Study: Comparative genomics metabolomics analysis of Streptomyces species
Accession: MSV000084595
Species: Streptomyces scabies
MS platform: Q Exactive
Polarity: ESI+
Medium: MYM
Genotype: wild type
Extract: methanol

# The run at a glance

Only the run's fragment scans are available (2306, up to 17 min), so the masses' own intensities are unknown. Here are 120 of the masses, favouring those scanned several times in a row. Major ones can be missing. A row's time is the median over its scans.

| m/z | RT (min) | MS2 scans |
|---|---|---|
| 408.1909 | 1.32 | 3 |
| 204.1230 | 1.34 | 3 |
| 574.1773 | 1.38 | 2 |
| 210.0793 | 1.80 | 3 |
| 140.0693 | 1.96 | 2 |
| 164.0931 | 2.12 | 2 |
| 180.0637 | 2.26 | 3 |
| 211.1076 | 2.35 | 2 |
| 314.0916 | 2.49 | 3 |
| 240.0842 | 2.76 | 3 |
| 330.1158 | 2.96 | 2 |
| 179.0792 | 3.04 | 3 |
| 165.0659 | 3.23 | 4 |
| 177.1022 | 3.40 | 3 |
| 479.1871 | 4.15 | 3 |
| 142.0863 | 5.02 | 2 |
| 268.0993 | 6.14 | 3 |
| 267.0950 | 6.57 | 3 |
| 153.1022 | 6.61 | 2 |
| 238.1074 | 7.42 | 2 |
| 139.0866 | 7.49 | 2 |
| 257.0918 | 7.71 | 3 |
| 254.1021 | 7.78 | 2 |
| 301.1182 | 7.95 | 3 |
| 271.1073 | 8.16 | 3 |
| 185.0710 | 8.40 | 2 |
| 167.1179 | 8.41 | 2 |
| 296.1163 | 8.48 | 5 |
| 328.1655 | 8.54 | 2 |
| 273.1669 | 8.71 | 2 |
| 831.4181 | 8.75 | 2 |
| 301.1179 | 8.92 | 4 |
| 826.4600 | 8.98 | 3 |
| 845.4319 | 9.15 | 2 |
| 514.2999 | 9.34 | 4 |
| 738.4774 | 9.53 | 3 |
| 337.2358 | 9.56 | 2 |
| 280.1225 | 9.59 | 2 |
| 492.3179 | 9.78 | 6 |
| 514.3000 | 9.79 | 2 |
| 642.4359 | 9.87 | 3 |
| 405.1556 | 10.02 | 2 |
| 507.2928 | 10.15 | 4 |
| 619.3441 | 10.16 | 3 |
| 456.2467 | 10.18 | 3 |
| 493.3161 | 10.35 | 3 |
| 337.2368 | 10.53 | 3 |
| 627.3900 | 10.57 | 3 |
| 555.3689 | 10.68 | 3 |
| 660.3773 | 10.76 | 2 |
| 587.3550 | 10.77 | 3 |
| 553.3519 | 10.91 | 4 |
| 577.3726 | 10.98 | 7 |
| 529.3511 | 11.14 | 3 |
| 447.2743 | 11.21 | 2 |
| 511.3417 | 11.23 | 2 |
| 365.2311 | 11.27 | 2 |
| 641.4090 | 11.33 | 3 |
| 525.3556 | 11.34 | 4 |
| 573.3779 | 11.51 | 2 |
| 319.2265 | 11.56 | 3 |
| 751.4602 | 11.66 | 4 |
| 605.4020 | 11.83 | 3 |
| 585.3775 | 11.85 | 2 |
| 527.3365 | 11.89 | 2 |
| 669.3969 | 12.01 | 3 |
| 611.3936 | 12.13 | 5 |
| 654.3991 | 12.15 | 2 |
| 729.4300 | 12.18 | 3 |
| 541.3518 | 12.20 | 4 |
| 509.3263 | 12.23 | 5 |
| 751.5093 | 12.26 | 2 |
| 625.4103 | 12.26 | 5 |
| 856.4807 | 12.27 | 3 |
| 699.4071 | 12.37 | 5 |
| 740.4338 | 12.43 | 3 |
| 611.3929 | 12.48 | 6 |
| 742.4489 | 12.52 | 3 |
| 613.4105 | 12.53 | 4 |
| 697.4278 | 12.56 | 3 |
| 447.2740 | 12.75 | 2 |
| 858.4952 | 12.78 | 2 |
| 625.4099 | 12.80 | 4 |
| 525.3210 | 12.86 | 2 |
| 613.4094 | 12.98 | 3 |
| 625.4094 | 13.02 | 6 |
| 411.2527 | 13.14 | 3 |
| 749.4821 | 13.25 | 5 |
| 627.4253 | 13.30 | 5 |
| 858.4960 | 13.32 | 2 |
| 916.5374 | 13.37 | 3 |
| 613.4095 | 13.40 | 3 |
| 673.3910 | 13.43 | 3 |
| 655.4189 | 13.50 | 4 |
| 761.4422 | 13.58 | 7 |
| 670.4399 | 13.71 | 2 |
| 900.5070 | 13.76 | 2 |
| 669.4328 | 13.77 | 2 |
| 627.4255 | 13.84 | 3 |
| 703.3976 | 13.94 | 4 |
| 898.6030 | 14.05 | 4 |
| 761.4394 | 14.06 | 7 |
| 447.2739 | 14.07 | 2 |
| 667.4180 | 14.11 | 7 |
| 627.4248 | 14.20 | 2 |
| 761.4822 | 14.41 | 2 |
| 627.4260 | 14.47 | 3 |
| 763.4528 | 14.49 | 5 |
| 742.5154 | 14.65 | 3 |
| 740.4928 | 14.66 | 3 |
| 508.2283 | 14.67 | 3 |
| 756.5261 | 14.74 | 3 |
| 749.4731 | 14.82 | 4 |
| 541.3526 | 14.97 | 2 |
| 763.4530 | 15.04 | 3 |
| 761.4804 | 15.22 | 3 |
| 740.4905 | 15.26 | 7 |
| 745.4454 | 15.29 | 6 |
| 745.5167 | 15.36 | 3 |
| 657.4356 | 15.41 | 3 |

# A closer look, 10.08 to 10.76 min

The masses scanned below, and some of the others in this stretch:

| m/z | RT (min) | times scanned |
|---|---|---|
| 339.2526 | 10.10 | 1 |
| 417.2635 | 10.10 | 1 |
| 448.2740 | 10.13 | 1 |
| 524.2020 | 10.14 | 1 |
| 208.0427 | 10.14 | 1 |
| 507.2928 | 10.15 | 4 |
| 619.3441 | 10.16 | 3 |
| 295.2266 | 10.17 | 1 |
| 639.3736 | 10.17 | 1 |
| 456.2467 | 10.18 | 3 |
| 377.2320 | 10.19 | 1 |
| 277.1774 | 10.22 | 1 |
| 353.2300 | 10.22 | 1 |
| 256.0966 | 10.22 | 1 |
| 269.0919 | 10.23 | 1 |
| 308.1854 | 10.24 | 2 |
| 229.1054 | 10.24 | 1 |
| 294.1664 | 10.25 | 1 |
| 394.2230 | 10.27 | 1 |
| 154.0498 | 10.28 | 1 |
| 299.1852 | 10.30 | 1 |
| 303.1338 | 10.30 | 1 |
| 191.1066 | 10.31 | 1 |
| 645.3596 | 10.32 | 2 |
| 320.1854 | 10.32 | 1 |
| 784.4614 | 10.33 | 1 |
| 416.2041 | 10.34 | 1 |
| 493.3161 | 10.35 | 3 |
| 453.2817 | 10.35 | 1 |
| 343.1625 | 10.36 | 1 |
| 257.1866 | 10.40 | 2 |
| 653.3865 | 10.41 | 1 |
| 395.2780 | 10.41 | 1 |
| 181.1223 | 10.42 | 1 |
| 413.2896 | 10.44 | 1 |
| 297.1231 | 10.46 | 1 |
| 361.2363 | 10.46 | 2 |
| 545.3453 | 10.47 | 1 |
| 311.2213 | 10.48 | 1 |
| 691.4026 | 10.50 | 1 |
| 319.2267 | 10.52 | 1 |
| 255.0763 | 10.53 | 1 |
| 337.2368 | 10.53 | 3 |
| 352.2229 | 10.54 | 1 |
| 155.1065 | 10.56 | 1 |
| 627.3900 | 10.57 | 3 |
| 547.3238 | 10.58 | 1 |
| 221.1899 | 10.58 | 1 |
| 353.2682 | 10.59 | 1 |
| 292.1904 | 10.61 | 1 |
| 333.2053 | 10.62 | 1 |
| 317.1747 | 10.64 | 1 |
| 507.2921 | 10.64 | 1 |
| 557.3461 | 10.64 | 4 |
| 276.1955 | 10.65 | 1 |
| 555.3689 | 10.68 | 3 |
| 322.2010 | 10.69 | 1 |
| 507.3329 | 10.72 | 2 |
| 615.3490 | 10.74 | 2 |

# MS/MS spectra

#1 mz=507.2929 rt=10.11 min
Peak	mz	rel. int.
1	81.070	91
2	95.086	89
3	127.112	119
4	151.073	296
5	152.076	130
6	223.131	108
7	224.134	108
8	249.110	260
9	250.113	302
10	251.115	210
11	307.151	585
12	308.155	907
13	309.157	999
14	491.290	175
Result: Composition C26H44NaO8+; not identified further. This scan alone may not settle the call.

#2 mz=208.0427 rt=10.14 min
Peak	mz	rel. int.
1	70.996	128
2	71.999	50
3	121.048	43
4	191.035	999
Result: Best ion formula, uncertain: C10H10NO2S+. Some main peaks are unassigned, so the spectrum may be mixed.

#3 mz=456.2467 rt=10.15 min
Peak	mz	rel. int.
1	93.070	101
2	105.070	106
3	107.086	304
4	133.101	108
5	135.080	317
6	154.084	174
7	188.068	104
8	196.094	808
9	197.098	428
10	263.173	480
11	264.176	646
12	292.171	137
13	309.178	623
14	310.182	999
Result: By mass alone: 135.080 C9H11O+, 133.101 C10H13+, 107.086 C8H11+, 105.070 C8H9+, 93.070 C7H9+.

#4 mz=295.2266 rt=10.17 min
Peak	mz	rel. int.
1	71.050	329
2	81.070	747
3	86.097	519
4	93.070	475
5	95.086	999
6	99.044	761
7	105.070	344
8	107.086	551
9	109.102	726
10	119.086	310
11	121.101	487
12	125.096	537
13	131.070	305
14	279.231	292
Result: By mass alone: 131.070 C6H11O3+, 125.096 C8H13O+, 121.101 C9H13+, 119.086 C9H11+, 109.102 C8H13+, 107.086 C8H11+, 105.070 C8H9+, 99.044 C5H7O2+, 95.086 C7H11+, 93.070 C7H9+, 86.097 C5H12N+, 81.070 C6H9+.

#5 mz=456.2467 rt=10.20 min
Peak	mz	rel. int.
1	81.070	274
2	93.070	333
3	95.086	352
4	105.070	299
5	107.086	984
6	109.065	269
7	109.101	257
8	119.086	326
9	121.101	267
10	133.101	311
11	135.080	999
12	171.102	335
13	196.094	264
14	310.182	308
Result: By mass alone: 171.102 C9H15O3+, 135.080 C9H11O+, 133.101 C10H13+, 121.101 C9H13+, 119.086 C9H11+, 109.101 C8H13+, 109.065 C7H9O+, 107.086 C8H11+, 105.070 C8H9+, 95.086 C7H11+, 93.070 C7H9+, 81.070 C6H9+.

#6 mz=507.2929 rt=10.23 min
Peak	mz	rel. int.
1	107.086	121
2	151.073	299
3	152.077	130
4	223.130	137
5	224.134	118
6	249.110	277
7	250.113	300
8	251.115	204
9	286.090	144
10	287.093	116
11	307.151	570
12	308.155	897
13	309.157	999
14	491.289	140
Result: Composition C26H44NaO8+; not identified further. This scan alone may not settle the call.

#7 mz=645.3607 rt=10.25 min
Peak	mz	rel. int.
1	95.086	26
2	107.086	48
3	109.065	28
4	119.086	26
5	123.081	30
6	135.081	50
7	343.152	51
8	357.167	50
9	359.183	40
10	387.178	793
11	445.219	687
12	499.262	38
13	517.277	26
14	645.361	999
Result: Best ion formula, uncertain: C34H54NaO10+. Another ion of the same compound would help confirm this.
Peaks: 107.086 C8H11+; 135.081 C9H11O+; 343.152 C18H24NaO5+; 357.167 C19H26NaO5+; 359.183 C19H28NaO5+; 387.178 C20H28NaO6+; 445.219 C23H34NaO7+; 645.361 precursor

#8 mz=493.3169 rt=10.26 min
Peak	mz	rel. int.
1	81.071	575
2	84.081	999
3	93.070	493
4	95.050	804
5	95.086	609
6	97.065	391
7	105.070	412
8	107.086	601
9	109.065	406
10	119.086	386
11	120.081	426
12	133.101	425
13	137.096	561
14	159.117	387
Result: By mass alone: 159.117 C12H15+, 137.096 C9H13O+, 133.101 C10H13+, 120.081 C8H10N+, 119.086 C9H11+, 109.065 C7H9O+, 107.086 C8H11+, 105.070 C8H9+, 97.065 C6H9O+, 95.086 C7H11+, 95.050 C6H7O+, 93.070 C7H9+, 84.081 C5H10N+. Possible markers: 120.081 (phenylalanine immonium), 84.081 (lysine or pipecolate immonium). Ranked ion formulas (unconfirmed): C29H41N4O3+ 0.11.

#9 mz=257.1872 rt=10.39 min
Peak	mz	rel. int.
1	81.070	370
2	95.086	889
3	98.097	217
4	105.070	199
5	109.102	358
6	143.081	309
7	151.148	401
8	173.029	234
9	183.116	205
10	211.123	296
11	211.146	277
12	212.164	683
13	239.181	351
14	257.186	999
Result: Precursor loses C2H6O to 211.146. By mass alone: 151.148 C11H19+, 143.081 C6H11N2O2+, 109.102 C8H13+, 105.070 C8H9+, 98.097 C6H12N+, 95.086 C7H11+, 81.070 C6H9+.

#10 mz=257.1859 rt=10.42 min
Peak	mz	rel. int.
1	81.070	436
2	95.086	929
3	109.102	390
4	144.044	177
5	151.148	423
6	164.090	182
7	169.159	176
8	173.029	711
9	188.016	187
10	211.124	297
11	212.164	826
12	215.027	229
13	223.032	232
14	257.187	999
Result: Likely formula C13H24N2O3 ([M+H]+, ion C13H25N2O3+). This scan alone may not settle the call.
Peaks: 81.070 C6H9+; 95.086 C7H11+; 109.102 C8H13+; 151.148 C11H19+; 169.159 C11H21O+; 212.164 C12H22NO2+; 257.187 precursor

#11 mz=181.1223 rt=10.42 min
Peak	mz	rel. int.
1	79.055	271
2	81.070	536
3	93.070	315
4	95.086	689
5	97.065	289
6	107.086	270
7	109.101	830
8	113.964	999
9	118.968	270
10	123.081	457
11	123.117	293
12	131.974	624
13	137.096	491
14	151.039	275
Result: Composition C11H17O2+; not identified further.
Peaks: 79.055 C6H7+; 81.070 C6H9+; 93.070 C7H9+; 95.086 C7H11+; 97.065 C6H9O+; 107.086 C8H11+; 109.101 C8H13+; 123.081 C8H11O+; 123.117 C9H15+; 137.096 C9H13O+

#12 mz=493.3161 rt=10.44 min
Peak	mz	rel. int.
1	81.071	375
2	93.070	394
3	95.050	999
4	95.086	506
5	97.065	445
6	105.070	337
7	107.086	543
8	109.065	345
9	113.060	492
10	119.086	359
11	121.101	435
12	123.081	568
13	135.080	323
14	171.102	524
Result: Likely formula C28H44O7 ([M+H]+, ion C28H45O7+).
Peaks: 81.071 C6H9+; 93.070 C7H9+; 95.050 C6H7O+; 95.086 C7H11+; 97.065 C6H9O+; 105.070 C8H9+; 107.086 C8H11+; 109.065 C7H9O+; 113.060 C6H9O2+; 119.086 C9H11+; 121.101 C9H13+; 123.081 C8H11O+; 135.080 C9H11O+; 171.102 C9H15O3+

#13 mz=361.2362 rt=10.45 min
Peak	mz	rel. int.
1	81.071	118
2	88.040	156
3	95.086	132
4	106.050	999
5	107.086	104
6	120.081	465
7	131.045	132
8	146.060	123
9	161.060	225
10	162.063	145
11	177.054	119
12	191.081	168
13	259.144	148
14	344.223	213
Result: By mass alone: 120.081 C8H10N+, 107.086 C8H11+, 106.050 C3H8NO3+, 95.086 C7H11+, 88.040 C3H6NO2+. Possible markers: 120.081 (phenylalanine immonium).

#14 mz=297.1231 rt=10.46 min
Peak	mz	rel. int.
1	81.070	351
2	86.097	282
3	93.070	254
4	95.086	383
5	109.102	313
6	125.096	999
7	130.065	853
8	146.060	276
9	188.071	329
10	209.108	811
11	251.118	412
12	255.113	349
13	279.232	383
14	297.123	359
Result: Likely formula C17H16N2O3 ([M+H]+, ion C17H17N2O3+).
Peaks: 81.070 C6H9+; 93.070 C7H9+; 95.086 C7H11+; 130.065 C9H8N+; 146.060 C9H8NO+; 188.071 C11H10NO2+; 209.108 C14H13N2+; 251.118 C16H15N2O+; 255.113 C15H15N2O2+; 297.123 precursor

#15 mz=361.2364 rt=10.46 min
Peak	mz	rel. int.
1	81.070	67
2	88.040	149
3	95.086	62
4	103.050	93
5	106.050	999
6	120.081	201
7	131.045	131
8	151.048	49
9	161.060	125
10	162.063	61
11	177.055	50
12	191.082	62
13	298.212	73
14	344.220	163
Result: By mass alone: 120.081 C8H10N+, 106.050 C3H8NO3+, 103.050 C3H7N2O2+, 95.086 C7H11+, 88.040 C3H6NO2+. Possible markers: 120.081 (phenylalanine immonium).

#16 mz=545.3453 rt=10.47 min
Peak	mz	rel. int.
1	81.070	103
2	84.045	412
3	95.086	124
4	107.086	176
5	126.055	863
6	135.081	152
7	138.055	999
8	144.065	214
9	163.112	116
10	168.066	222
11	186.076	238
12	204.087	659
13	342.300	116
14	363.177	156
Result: By mass alone: 168.066 C8H10NO3+, 163.112 C11H15O+, 144.065 C6H10NO3+, 138.055 C7H8NO2+, 135.081 C9H11O+, 126.055 C6H8NO2+, 107.086 C8H11+, 95.086 C7H11+, 84.045 C4H6NO+, 81.070 C6H9+. Possible markers: 84.045 (glutamate or glutamine fragment).

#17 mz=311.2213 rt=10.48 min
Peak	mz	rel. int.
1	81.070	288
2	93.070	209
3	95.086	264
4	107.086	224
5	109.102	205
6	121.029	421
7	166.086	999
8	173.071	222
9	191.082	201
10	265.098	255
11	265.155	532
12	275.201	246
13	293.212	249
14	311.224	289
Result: Precursor loses H2O to 293.212, 2 H2O to 275.201. By mass alone: 109.102 C8H13+, 107.086 C8H11+, 95.086 C7H11+, 93.070 C7H9+.

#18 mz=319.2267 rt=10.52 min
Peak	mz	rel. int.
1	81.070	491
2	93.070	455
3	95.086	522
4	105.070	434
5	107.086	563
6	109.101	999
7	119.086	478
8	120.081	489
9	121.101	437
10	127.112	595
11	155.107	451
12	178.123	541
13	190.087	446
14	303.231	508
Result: By mass alone: 155.107 C9H15O2+, 127.112 C8H15O+, 121.101 C9H13+, 119.086 C9H11+, 109.101 C8H13+, 107.086 C8H11+, 105.070 C8H9+, 95.086 C7H11+, 93.070 C7H9+, 81.070 C6H9+.

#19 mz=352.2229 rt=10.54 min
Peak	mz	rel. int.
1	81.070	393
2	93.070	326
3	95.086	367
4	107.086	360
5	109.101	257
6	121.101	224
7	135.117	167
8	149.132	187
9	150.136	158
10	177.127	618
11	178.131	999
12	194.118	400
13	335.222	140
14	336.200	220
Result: By mass alone: 149.132 C11H17+, 135.117 C10H15+, 121.101 C9H13+, 109.101 C8H13+, 107.086 C8H11+, 95.086 C7H11+, 93.070 C7H9+.

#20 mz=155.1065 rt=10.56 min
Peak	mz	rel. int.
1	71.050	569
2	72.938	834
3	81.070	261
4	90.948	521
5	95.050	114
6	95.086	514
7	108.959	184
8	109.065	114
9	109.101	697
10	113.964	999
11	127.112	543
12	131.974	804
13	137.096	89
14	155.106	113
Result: Likely formula C9H14O2 ([M+H]+, ion C9H15O2+).

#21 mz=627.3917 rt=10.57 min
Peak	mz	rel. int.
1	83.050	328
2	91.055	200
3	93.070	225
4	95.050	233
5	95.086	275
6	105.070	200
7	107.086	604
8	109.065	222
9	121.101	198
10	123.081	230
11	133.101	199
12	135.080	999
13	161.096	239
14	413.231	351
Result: By mass alone: 135.080 C9H11O+, 133.101 C10H13+, 123.081 C8H11O+, 121.101 C9H13+, 109.065 C7H9O+, 107.086 C8H11+, 105.070 C8H9+, 95.086 C7H11+, 95.050 C6H7O+, 93.070 C7H9+, 91.055 C7H7+, 83.050 C5H7O+. Possible markers: 91.055 (benzyl or tropylium).

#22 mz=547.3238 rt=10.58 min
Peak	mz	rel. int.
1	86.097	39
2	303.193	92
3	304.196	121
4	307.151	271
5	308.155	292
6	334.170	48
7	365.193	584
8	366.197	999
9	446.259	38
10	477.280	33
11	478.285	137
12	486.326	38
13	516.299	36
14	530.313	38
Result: Best ion formula, uncertain: C29H48NaO8+. Another ion of the same compound would help confirm this. Some main peaks are unassigned, so the spectrum may be mixed.

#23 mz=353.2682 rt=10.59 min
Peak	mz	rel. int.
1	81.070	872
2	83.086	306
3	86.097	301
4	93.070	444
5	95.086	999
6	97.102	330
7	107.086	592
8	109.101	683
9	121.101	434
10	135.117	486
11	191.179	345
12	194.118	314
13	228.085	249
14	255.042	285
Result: By mass alone: 135.117 C10H15+, 121.101 C9H13+, 109.101 C8H13+, 107.086 C8H11+, 97.102 C7H13+, 95.086 C7H11+, 93.070 C7H9+, 86.097 C5H12N+, 83.086 C6H11+, 81.070 C6H9+. Possible markers: 86.097 (leucine or isoleucine immonium).

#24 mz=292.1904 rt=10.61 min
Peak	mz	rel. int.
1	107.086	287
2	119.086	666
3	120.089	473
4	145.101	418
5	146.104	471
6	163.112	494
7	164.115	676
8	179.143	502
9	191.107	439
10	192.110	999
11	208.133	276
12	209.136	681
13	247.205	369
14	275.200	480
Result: Likely formula C17H25NO3 ([M+H]+, ion C17H26NO3+). This scan alone may not settle the call.
Peaks: 107.086 C8H11+; 119.086 C9H11+; 145.101 C11H13+; 163.112 C11H15O+; 179.143 C12H19O+; 191.107 C12H15O2+; 208.133 C12H18NO2+

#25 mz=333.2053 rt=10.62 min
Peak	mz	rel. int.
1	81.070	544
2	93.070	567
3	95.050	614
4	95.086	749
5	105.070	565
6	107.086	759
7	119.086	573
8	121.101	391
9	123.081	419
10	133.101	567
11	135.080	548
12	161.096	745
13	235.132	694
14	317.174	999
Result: By mass alone: 161.096 C11H13O+, 135.080 C9H11O+, 133.101 C10H13+, 123.081 C8H11O+, 121.101 C9H13+, 119.086 C9H11+, 107.086 C8H11+, 105.070 C8H9+, 95.086 C7H11+, 95.050 C6H7O+, 93.070 C7H9+, 81.070 C6H9+. Ranked ion formulas (unconfirmed): C20H29O4+ 0.37. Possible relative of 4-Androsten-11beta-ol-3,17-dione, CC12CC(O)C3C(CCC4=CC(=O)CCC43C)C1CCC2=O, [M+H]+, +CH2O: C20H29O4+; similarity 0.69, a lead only.

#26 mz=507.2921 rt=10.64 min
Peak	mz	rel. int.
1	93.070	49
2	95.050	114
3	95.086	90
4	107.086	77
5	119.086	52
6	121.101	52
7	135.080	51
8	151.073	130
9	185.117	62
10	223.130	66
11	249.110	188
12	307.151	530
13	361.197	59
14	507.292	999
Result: By mass alone: 135.080 C9H11O+, 121.101 C9H13+, 119.086 C9H11+, 107.086 C8H11+, 95.086 C7H11+, 95.050 C6H7O+, 93.070 C7H9+. Ranked ion formulas (unconfirmed): C26H44NaO8+ 0.20.

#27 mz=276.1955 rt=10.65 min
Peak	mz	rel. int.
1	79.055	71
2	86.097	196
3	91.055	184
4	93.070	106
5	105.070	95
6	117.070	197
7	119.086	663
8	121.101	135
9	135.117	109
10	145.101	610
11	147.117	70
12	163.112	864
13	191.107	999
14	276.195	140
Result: Likely formula C17H25NO2 ([M+H]+, ion C17H26NO2+).
Peaks: 79.055 C6H7+; 86.097 C5H12N+; 91.055 C7H7+; 93.070 C7H9+; 105.070 C8H9+; 117.070 C9H9+; 119.086 C9H11+; 121.101 C9H13+; 135.117 C10H15+; 145.101 C11H13+; 147.117 C11H15+; 163.112 C11H15O+; 191.107 C12H15O2+; 276.195 precursor

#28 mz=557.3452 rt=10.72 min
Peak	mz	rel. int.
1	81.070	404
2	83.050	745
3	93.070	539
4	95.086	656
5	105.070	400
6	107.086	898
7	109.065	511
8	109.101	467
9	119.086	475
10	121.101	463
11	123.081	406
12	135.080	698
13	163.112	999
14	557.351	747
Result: Likely formula C33H48O7 ([M+H]+, ion C33H49O7+).
Peaks: 81.070 C6H9+; 83.050 C5H7O+; 93.070 C7H9+; 95.086 C7H11+; 105.070 C8H9+; 107.086 C8H11+; 109.065 C7H9O+; 109.101 C8H13+; 119.086 C9H11+; 121.101 C9H13+; 123.081 C8H11O+; 135.080 C9H11O+; 163.112 C11H15O+; 557.351 precursor
Structure candidates for C33H48O7 [M+H]+, most likely first: 10% Kazusamycin, CCC(C=CC1OC(=O)C=CC1C)=CC(C)CC=CC(C)=CC(CO)C(=O)C(C)C(O)C(C)CC(C)=CC(=O)O; 90% other

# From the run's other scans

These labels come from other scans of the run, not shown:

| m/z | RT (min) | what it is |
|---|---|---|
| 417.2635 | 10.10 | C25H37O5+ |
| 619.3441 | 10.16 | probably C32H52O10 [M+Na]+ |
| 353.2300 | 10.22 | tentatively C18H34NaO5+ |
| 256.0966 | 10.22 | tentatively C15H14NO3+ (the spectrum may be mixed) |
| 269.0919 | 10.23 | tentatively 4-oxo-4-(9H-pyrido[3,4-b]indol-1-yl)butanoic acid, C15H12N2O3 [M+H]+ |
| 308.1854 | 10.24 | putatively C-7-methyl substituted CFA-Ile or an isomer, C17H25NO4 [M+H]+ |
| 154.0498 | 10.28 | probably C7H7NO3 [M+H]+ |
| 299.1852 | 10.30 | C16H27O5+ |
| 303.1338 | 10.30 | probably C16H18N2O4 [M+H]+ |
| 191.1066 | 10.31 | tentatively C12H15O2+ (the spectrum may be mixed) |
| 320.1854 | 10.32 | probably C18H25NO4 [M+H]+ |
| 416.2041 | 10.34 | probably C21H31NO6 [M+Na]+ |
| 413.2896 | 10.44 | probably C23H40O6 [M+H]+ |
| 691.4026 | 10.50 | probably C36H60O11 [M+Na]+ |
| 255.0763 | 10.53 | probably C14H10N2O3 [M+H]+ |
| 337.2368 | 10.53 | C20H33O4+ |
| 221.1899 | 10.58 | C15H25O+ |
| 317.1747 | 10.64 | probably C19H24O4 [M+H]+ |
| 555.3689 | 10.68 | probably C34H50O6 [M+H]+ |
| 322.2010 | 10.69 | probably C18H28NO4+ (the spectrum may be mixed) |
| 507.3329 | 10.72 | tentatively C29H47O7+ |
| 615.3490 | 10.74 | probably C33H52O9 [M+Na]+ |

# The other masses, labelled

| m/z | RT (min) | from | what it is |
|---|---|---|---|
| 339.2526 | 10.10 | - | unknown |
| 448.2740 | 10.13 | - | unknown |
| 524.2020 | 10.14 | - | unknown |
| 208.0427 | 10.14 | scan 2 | tentatively C10H10NO2S+ (the spectrum may be mixed) |
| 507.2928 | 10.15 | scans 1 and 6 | probably C26H44NaO8+ |
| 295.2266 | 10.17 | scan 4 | unknown |
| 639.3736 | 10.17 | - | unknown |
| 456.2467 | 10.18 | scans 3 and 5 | unknown |
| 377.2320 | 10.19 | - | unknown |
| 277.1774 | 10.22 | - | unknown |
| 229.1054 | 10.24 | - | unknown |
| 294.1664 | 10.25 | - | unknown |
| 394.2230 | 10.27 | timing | probably [M+H]+ of the molecule that gives 416.2041 (C21H31NO6) |
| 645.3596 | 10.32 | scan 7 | tentatively C34H54NaO10+ |
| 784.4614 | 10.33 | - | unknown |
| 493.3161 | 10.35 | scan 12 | probably C28H44O7 [M+H]+ |
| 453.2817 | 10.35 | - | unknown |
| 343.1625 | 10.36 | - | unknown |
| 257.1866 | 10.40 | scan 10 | probably C13H24N2O3 [M+H]+ |
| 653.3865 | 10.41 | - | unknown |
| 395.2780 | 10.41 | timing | probably [M+H-H2O]+ of the molecule that gives 413.2896 (C23H40O6) |
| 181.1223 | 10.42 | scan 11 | C11H17O2+ |
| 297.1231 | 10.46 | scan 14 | probably C17H16N2O3 [M+H]+ |
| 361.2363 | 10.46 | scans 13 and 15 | unknown |
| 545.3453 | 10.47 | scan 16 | unknown |
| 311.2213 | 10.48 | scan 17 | unknown |
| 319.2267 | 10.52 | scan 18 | unknown |
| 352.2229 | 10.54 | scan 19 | unknown |
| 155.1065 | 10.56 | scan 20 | probably C9H14O2 [M+H]+ |
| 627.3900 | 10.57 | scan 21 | unknown |
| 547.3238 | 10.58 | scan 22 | tentatively C29H48NaO8+ (the spectrum may be mixed) |
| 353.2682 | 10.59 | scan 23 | unknown |
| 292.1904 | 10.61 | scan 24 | probably C17H25NO3 [M+H]+ |
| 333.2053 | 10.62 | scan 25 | unknown |
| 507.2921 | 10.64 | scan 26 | unknown |
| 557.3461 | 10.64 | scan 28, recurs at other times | probably C33H48O7 [M+H]+ (perhaps background, or a peak's tail) |
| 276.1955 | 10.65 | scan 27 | probably C17H25NO2 [M+H]+ |

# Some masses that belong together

- At 10.34 min, 2 masses probably come from one molecule, C21H31NO6: 416.2041 [M+Na]+ and 394.2230 [M+H]+.
- At 10.44 min, 2 masses probably come from one molecule, C23H40O6: 413.2896 [M+H]+ and 395.2780 [M+H-H2O]+.